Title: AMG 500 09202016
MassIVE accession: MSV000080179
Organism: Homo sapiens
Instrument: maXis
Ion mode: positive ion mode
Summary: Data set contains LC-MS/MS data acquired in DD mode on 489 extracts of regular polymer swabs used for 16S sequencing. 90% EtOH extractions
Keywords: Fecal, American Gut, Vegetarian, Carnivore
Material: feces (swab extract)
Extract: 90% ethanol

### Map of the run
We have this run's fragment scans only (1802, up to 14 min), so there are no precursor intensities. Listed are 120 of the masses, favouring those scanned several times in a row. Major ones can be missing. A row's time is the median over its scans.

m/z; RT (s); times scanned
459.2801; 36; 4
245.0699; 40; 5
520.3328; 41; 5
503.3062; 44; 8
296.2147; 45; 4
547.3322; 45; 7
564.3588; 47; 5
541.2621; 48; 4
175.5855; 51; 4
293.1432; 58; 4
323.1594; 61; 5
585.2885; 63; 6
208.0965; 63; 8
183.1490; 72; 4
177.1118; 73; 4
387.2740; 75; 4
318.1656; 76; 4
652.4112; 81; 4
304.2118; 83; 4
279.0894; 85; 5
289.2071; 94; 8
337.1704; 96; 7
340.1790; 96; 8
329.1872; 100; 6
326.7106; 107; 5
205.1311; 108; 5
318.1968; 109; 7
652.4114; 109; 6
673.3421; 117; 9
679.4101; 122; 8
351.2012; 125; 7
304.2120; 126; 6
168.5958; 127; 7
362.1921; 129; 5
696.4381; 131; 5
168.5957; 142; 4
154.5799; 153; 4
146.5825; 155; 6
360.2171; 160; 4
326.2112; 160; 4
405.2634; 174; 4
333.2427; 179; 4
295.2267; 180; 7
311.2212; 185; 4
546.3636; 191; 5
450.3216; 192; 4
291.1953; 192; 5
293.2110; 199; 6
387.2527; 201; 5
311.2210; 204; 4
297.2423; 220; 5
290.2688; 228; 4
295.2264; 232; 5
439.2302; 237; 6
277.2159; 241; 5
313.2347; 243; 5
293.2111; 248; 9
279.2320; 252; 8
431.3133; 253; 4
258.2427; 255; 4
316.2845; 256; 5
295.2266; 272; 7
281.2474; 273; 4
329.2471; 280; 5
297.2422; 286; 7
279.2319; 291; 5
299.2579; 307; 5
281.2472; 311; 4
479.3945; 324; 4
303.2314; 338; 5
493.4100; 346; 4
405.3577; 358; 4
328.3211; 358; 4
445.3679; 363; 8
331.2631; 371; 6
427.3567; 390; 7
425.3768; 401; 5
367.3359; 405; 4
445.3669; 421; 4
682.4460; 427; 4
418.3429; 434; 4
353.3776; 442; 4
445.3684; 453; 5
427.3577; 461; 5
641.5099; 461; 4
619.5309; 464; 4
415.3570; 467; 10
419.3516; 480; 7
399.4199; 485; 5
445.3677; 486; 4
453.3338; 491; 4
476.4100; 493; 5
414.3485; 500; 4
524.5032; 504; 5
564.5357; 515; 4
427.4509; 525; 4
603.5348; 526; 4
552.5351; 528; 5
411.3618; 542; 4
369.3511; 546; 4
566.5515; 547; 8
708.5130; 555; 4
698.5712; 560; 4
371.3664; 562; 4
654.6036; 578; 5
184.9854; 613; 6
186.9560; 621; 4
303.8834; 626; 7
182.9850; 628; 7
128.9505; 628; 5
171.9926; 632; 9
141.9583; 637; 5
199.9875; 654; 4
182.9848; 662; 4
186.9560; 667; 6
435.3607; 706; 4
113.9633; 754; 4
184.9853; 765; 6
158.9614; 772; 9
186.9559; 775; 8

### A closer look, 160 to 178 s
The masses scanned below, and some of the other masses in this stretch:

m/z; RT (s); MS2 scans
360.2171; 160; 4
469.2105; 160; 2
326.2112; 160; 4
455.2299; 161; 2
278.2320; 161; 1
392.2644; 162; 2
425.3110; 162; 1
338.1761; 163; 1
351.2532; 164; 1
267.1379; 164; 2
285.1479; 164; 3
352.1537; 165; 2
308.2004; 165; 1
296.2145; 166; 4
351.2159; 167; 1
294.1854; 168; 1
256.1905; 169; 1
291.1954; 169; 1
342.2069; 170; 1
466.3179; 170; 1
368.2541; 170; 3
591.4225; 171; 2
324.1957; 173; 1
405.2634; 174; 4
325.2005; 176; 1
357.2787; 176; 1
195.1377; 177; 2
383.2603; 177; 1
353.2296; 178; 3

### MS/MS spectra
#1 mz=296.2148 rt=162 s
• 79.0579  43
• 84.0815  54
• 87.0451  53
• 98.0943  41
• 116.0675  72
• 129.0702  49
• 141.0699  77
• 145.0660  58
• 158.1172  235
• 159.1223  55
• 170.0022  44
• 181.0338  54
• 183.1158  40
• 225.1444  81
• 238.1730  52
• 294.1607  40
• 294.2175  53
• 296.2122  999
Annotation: Unassigned.

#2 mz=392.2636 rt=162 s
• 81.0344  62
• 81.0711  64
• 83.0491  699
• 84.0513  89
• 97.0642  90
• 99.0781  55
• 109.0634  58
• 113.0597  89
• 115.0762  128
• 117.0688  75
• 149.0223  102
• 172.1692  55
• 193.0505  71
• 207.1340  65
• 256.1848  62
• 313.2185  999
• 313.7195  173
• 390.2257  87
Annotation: Best ion formula, uncertain: C19H38NO7+. Much of the strong signal is not assigned to this ion.

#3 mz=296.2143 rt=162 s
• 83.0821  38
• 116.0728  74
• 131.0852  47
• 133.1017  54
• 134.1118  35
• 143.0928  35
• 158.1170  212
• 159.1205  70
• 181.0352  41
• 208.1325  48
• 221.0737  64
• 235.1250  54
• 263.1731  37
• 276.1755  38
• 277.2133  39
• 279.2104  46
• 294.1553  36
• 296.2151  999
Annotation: No confident match or formula.

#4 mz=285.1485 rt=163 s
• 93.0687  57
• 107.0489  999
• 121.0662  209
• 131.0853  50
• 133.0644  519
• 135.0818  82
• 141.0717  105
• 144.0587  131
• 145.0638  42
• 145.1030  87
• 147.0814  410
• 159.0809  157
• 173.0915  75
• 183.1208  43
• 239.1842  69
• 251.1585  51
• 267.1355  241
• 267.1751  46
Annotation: Composition C18H21O3+; not identified further. This scan alone may not settle the call. Confidence 0.98.
Peak formulas, by exact mass: 159.0809: C11H11O+; 133.0644: C9H9O+; 131.0853: C10H11+; 107.0489: C7H7O+

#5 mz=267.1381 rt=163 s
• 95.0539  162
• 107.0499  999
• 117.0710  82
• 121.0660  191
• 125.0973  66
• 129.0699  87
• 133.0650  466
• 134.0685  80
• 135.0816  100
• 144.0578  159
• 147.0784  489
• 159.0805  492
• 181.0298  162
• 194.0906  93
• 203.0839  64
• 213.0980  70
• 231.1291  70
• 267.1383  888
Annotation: Composition C18H19O2+; not identified further. This scan alone may not settle the call. Confidence 0.97.
Candidates for C18H22O4 [M+H-2H2O]+, with the chance of each: Enterodiol, OCC(Cc1cccc(O)c1)C(CO)Cc1cccc(O)c1, p=0.23; other, p=0.77
Peak formulas, by exact mass: 267.1383: C18H19O2+ (precursor); 159.0805: C11H11O+; 133.0650: C9H9O+; 129.0699: C10H9+; 107.0499: C7H7O+

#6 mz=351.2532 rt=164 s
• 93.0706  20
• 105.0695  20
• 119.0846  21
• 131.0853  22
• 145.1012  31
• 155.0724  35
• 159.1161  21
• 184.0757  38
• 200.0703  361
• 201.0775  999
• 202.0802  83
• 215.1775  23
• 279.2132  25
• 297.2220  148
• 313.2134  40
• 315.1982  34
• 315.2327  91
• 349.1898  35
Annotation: Best ion formula, uncertain: C21H35O4+. Much of the strong signal is not assigned to this ion.

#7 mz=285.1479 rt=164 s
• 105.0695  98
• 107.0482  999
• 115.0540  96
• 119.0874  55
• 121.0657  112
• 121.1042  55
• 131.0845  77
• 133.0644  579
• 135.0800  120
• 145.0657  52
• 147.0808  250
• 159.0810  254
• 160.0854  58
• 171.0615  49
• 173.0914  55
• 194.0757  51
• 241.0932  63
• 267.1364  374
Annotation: [M+H-H2O]+ of C18H22O4; best candidate, uncertain: Enterodiol, OCC(Cc1cccc(O)c1)C(CO)Cc1cccc(O)c1. Confidence 0.63.
Candidates, with the chance of each: Enterodiol, OCC(Cc1cccc(O)c1)C(CO)Cc1cccc(O)c1 as [M+H-H2O]+, p=0.63; Oc1cccc(CC2COCC2Cc2cccc(O)c2)c1 as [M+H]+, p=0.21; other, p=0.16
Peak formulas, by exact mass: 159.0810: C11H11O+; 147.0808: C10H11O+; 135.0800: C9H11O+; 133.0644: C9H9O+; 131.0845: C10H11+; 115.0540: C9H7+; 107.0482: C7H7O+; 105.0695: C8H9+

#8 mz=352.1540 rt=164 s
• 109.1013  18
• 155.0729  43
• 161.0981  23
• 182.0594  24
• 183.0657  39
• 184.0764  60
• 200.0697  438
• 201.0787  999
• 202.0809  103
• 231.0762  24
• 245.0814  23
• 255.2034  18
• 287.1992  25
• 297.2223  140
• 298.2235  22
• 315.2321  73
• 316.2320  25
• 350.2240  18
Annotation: Best ion formula, uncertain: C21H22NO4+. Confidence 0.90.
Peak formulas, by exact mass: 201.0787: C12H11NO2+•; 200.0697: C12H10NO2+; 184.0764: C12H10NO+

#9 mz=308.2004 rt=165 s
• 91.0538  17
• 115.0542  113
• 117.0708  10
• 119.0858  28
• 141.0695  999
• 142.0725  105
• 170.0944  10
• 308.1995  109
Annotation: Composition C21H26NO+; not identified further. This scan alone may not settle the call. Confidence 0.93.
Peak formulas, by exact mass: 308.1995: C21H26NO+ (precursor); 141.0695: C11H9+; 115.0542: C9H7+

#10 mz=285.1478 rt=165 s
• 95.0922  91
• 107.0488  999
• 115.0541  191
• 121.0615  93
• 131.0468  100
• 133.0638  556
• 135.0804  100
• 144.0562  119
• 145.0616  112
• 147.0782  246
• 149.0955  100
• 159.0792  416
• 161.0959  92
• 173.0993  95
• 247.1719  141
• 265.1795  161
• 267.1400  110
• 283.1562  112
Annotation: Composition C18H21O3+; not identified further. Confidence 1.00.
Peak formulas, by exact mass: 161.0959: C11H13O+; 159.0792: C11H11O+; 149.0955: C10H13O+; 144.0562: C10H8O+•; 135.0804: C9H11O+; 133.0638: C9H9O+; 115.0541: C9H7+; 107.0488: C7H7O+

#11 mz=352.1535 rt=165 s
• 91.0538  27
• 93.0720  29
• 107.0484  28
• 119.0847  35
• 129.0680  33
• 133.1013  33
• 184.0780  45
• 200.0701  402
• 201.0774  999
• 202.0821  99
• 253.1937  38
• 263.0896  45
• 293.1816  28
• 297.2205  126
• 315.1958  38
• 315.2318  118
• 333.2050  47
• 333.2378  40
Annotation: Best ion formula, uncertain: C21H22NO4+. Confidence 0.90.
Peak formulas, by exact mass: 201.0774: C12H11NO2+•; 200.0701: C12H10NO2+

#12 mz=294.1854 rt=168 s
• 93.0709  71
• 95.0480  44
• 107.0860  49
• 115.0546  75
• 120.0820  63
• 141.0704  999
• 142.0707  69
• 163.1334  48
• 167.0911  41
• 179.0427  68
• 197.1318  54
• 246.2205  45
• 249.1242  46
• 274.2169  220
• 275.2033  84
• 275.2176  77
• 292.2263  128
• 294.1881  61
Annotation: Best ion formula, uncertain: C20H24NO+. Confidence 0.89.
Peak formulas, by exact mass: 294.1881: C20H24NO+ (precursor); 197.1318: C15H17+; 141.0704: C11H9+; 115.0546: C9H7+; 107.0860: C8H11+; 95.0480: C6H7O+

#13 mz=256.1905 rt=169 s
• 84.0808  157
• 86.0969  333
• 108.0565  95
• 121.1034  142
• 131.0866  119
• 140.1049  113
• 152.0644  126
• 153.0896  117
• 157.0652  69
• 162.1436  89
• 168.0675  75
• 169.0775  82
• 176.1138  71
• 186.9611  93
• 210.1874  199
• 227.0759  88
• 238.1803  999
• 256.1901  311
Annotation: C14H26NO3+; most likely C14H25NO3 as [M+H]+. No structure assigned. Confidence 0.74.
Peak formulas, by exact mass: 256.1901: C14H26NO3+ (precursor); 238.1803: C14H24NO2+; 86.0969: C5H12N+; 84.0808: C5H10N+

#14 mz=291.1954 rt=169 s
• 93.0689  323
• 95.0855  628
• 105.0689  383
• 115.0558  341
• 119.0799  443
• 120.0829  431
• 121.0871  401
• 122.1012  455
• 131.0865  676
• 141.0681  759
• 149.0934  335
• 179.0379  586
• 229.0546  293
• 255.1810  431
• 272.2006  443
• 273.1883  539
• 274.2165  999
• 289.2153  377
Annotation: Fragments with one fitting formula: 95.0855 C7H11+.

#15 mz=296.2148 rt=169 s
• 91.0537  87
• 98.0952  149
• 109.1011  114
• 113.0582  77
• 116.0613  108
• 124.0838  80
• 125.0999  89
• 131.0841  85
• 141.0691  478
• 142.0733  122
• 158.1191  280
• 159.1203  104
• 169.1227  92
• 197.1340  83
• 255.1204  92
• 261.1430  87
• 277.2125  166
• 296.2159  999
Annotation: Fragments with one fitting formula: 109.1011 C8H13+, 91.0537 C7H7+. Possible markers: 91.0537 (benzyl or tropylium).

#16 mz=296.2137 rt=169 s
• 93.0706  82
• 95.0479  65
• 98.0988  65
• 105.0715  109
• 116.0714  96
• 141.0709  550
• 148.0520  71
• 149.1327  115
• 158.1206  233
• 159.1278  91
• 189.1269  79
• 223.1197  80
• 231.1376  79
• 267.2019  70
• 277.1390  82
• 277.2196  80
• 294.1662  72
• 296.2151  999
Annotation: Fragments with one fitting formula: 149.1327 C11H17+.

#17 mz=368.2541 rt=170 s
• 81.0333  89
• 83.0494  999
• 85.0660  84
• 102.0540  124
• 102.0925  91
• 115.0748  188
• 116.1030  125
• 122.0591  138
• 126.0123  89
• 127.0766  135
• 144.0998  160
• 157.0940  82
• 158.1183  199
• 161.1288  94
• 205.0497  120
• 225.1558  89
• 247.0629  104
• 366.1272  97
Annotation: C19H34N3O4+; most likely C19H33N3O4 as [M+H]+. No structure assigned. Confidence 0.89.
Peak formulas, by exact mass: 161.1288: C7H17N2O2+; 122.0591: C7H8NO+; 115.0748: C6H11O2+; 102.0540: C4H8NO2+; 83.0494: C5H7O+; 81.0333: C5H5O+

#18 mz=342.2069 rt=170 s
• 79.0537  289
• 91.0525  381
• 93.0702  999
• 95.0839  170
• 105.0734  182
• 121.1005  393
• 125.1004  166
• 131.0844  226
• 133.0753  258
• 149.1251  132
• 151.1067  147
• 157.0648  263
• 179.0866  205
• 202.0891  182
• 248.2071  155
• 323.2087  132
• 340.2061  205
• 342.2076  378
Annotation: Fragments with one fitting formula: 133.0753 C8H9N2+, 121.1005 C9H13+, 93.0702 C7H9+, 79.0537 C6H7+.

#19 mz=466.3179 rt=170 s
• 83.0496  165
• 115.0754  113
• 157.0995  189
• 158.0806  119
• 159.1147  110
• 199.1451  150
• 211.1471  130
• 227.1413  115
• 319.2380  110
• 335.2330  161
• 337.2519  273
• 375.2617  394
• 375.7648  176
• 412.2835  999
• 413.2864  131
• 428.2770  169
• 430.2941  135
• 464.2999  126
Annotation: Fragments with one fitting formula: 158.0806 C7H12NO3+, 115.0754 C6H11O2+, 83.0496 C5H7O+.

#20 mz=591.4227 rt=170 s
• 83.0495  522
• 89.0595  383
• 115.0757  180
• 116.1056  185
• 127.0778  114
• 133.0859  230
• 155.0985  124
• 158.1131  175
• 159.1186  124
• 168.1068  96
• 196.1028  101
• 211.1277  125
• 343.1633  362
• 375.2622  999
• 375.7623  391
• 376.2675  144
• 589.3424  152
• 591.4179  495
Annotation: Fragments with one fitting formula: 133.0859 C6H13O3+, 115.0757 C6H11O2+, 89.0595 C4H9O2+, 83.0495 C5H7O+. Possible markers: 133.0859 (polyethylene glycol unit), 89.0595 (polyethylene glycol unit).

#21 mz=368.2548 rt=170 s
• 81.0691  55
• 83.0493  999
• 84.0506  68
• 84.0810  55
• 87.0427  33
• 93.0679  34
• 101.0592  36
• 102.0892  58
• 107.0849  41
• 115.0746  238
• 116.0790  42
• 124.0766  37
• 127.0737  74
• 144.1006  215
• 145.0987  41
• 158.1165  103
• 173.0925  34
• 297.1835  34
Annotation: C19H34N3O4+; most likely C19H33N3O4 as [M+H]+. No structure assigned. This scan alone may not settle the call. Confidence 0.73.
Peak formulas, by exact mass: 158.1165: C8H16NO2+; 115.0746: C6H11O2+; 107.0849: C8H11+; 84.0810: C5H10N+; 83.0493: C5H7O+; 81.0691: C6H9+

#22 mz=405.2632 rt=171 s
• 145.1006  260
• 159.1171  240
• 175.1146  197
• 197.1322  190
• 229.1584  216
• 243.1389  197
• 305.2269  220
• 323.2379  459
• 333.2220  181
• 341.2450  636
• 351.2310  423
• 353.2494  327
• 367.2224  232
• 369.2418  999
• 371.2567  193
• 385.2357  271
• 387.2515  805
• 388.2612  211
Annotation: C24H37O5+; most likely C24H36O5 as [M+H]+. No structure assigned.

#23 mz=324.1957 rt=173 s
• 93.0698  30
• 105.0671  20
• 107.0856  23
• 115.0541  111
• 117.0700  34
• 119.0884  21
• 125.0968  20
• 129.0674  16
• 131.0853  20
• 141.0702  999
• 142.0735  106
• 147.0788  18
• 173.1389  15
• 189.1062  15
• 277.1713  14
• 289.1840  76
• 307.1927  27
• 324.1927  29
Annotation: Composition C21H26NO2+; not identified further. Confidence 0.98. Likely class: Naphthalenes.
Peak formulas, by exact mass: 324.1927: C21H26NO2+ (precursor); 141.0702: C11H9+; 115.0541: C9H7+

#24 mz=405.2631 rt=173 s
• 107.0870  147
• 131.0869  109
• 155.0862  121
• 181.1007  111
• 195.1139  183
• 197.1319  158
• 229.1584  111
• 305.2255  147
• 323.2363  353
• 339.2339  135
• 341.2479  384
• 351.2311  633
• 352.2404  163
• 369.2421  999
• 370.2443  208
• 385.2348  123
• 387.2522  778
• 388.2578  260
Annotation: C24H36O5, [M+H]+: 3a-7,12-diketo-cholanic-acid or an isomer (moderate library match). CC(CCC(=O)O)C1CCC2C3C(=O)CC4CC(O)CCC4(C)C3CC(=O)C12C.
Peak formulas, by exact mass: 387.2522: C24H35O4+; 369.2421: C24H33O3+; 352.2404: C24H32O2+•; 351.2311: C24H31O2+; 341.2479: C23H33O2+; 323.2363: C23H31O+; 305.2255: C23H29+; 197.1319: C15H17+

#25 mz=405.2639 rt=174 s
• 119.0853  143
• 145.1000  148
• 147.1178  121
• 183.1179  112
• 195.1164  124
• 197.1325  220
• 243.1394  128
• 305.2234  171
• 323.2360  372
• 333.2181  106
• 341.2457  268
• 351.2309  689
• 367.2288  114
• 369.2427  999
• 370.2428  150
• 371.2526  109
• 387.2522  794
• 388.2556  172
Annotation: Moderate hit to 3a-7,12-diketo-cholanic-acid, CC(CCC(=O)O)C1CCC2C3C(=O)CC4CC(O)CCC4(C)C3CC(=O)C12C; C24H36O5 as [M+H]+. The formula is firmer than the structure.
Peak formulas, by exact mass: 387.2522: C24H35O4+; 369.2427: C24H33O3+; 351.2309: C24H31O2+; 341.2457: C23H33O2+; 323.2360: C23H31O+; 197.1325: C15H17+; 195.1164: C15H15+

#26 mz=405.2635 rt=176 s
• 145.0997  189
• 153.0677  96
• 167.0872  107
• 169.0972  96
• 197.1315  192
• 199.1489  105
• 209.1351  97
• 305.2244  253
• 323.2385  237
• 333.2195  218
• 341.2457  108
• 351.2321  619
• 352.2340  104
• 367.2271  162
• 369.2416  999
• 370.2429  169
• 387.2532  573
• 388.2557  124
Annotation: Composition C24H37O5+; not identified further. Confidence 1.00.
Candidates for C24H36O5 [M+H]+, with the chance of each: 2beta,3beta-Dihydroxy-6-oxo-5alpha-chol-7-en-24-oic acid, CC(CCC(=O)O)C1CCC2C3=CC(=O)C4CC(O)C(O)CC4(C)C3CCC21C, p=0.05; 7beta-hydroxy-3,12-dioxo-5beta-cholan-24-oate, CC(CCC(=O)O)C1CCC2C3C(O)CC4CC(=O)CCC4(C)C3CC(=O)C12C, p=0.04; 3alpha-Hydroxy-11,12-dioxo-5beta-cholan-24-oic Acid, CC(CCC(=O)O)C1CCC2C3CCC4CC(O)CCC4(C)C3C(=O)C(=O)C12C, p=0.04; 3alpha-Hydroxy-1,7-dioxo-5beta-cholan-24-oic Acid, CC(CCC(=O)O)C1CCC2C3C(=O)CC4CC(O)CC(=O)C4(C)C3CCC12C, p=0.03; other, p=0.84
Peak formulas, by exact mass: 387.2532: C24H35O4+; 369.2416: C24H33O3+; 351.2321: C24H31O2+; 341.2457: C23H33O2+; 333.2195: C24H29O+; 197.1315: C15H17+

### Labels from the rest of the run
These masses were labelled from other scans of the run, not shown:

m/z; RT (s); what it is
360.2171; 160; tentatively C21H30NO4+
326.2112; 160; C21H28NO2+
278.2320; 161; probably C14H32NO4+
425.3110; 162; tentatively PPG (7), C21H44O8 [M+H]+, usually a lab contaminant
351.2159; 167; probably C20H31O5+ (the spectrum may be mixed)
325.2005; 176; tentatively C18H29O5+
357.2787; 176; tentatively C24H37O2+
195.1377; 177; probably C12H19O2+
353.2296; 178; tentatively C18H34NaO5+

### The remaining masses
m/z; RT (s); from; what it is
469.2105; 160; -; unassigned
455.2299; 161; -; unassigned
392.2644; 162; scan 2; tentatively C19H38NO7+ (the spectrum may be mixed)
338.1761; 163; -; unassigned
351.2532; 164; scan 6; tentatively C21H35O4+ (the spectrum may be mixed)
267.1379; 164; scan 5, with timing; probably [M+H-2H2O]+ of the molecule that gives 285.1479 (tentatively Enterodiol)
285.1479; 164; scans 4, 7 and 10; tentatively Enterodiol, C18H22O4 [M+H-H2O]+
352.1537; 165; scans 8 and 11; tentatively C21H22NO4+
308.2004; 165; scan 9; probably C21H26NO+
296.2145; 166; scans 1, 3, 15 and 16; unassigned
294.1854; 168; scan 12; tentatively C20H24NO+
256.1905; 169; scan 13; probably C14H25NO3 [M+H]+
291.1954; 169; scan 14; unassigned
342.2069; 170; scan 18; unassigned
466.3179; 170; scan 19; unassigned
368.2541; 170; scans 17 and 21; probably C19H33N3O4 [M+H]+
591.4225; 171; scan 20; unassigned
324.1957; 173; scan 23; C21H26NO2+
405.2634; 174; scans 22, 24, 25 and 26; tentatively 3a-7,12-diketo-cholanic-acid or an isomer, C24H36O5 [M+H]+
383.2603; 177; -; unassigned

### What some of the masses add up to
- At 164 s, 2 masses probably come from one molecule, tentatively Enterodiol (C18H22O4): 285.1479 [M+H-H2O]+ and 267.1379 [M+H-2H2O]+.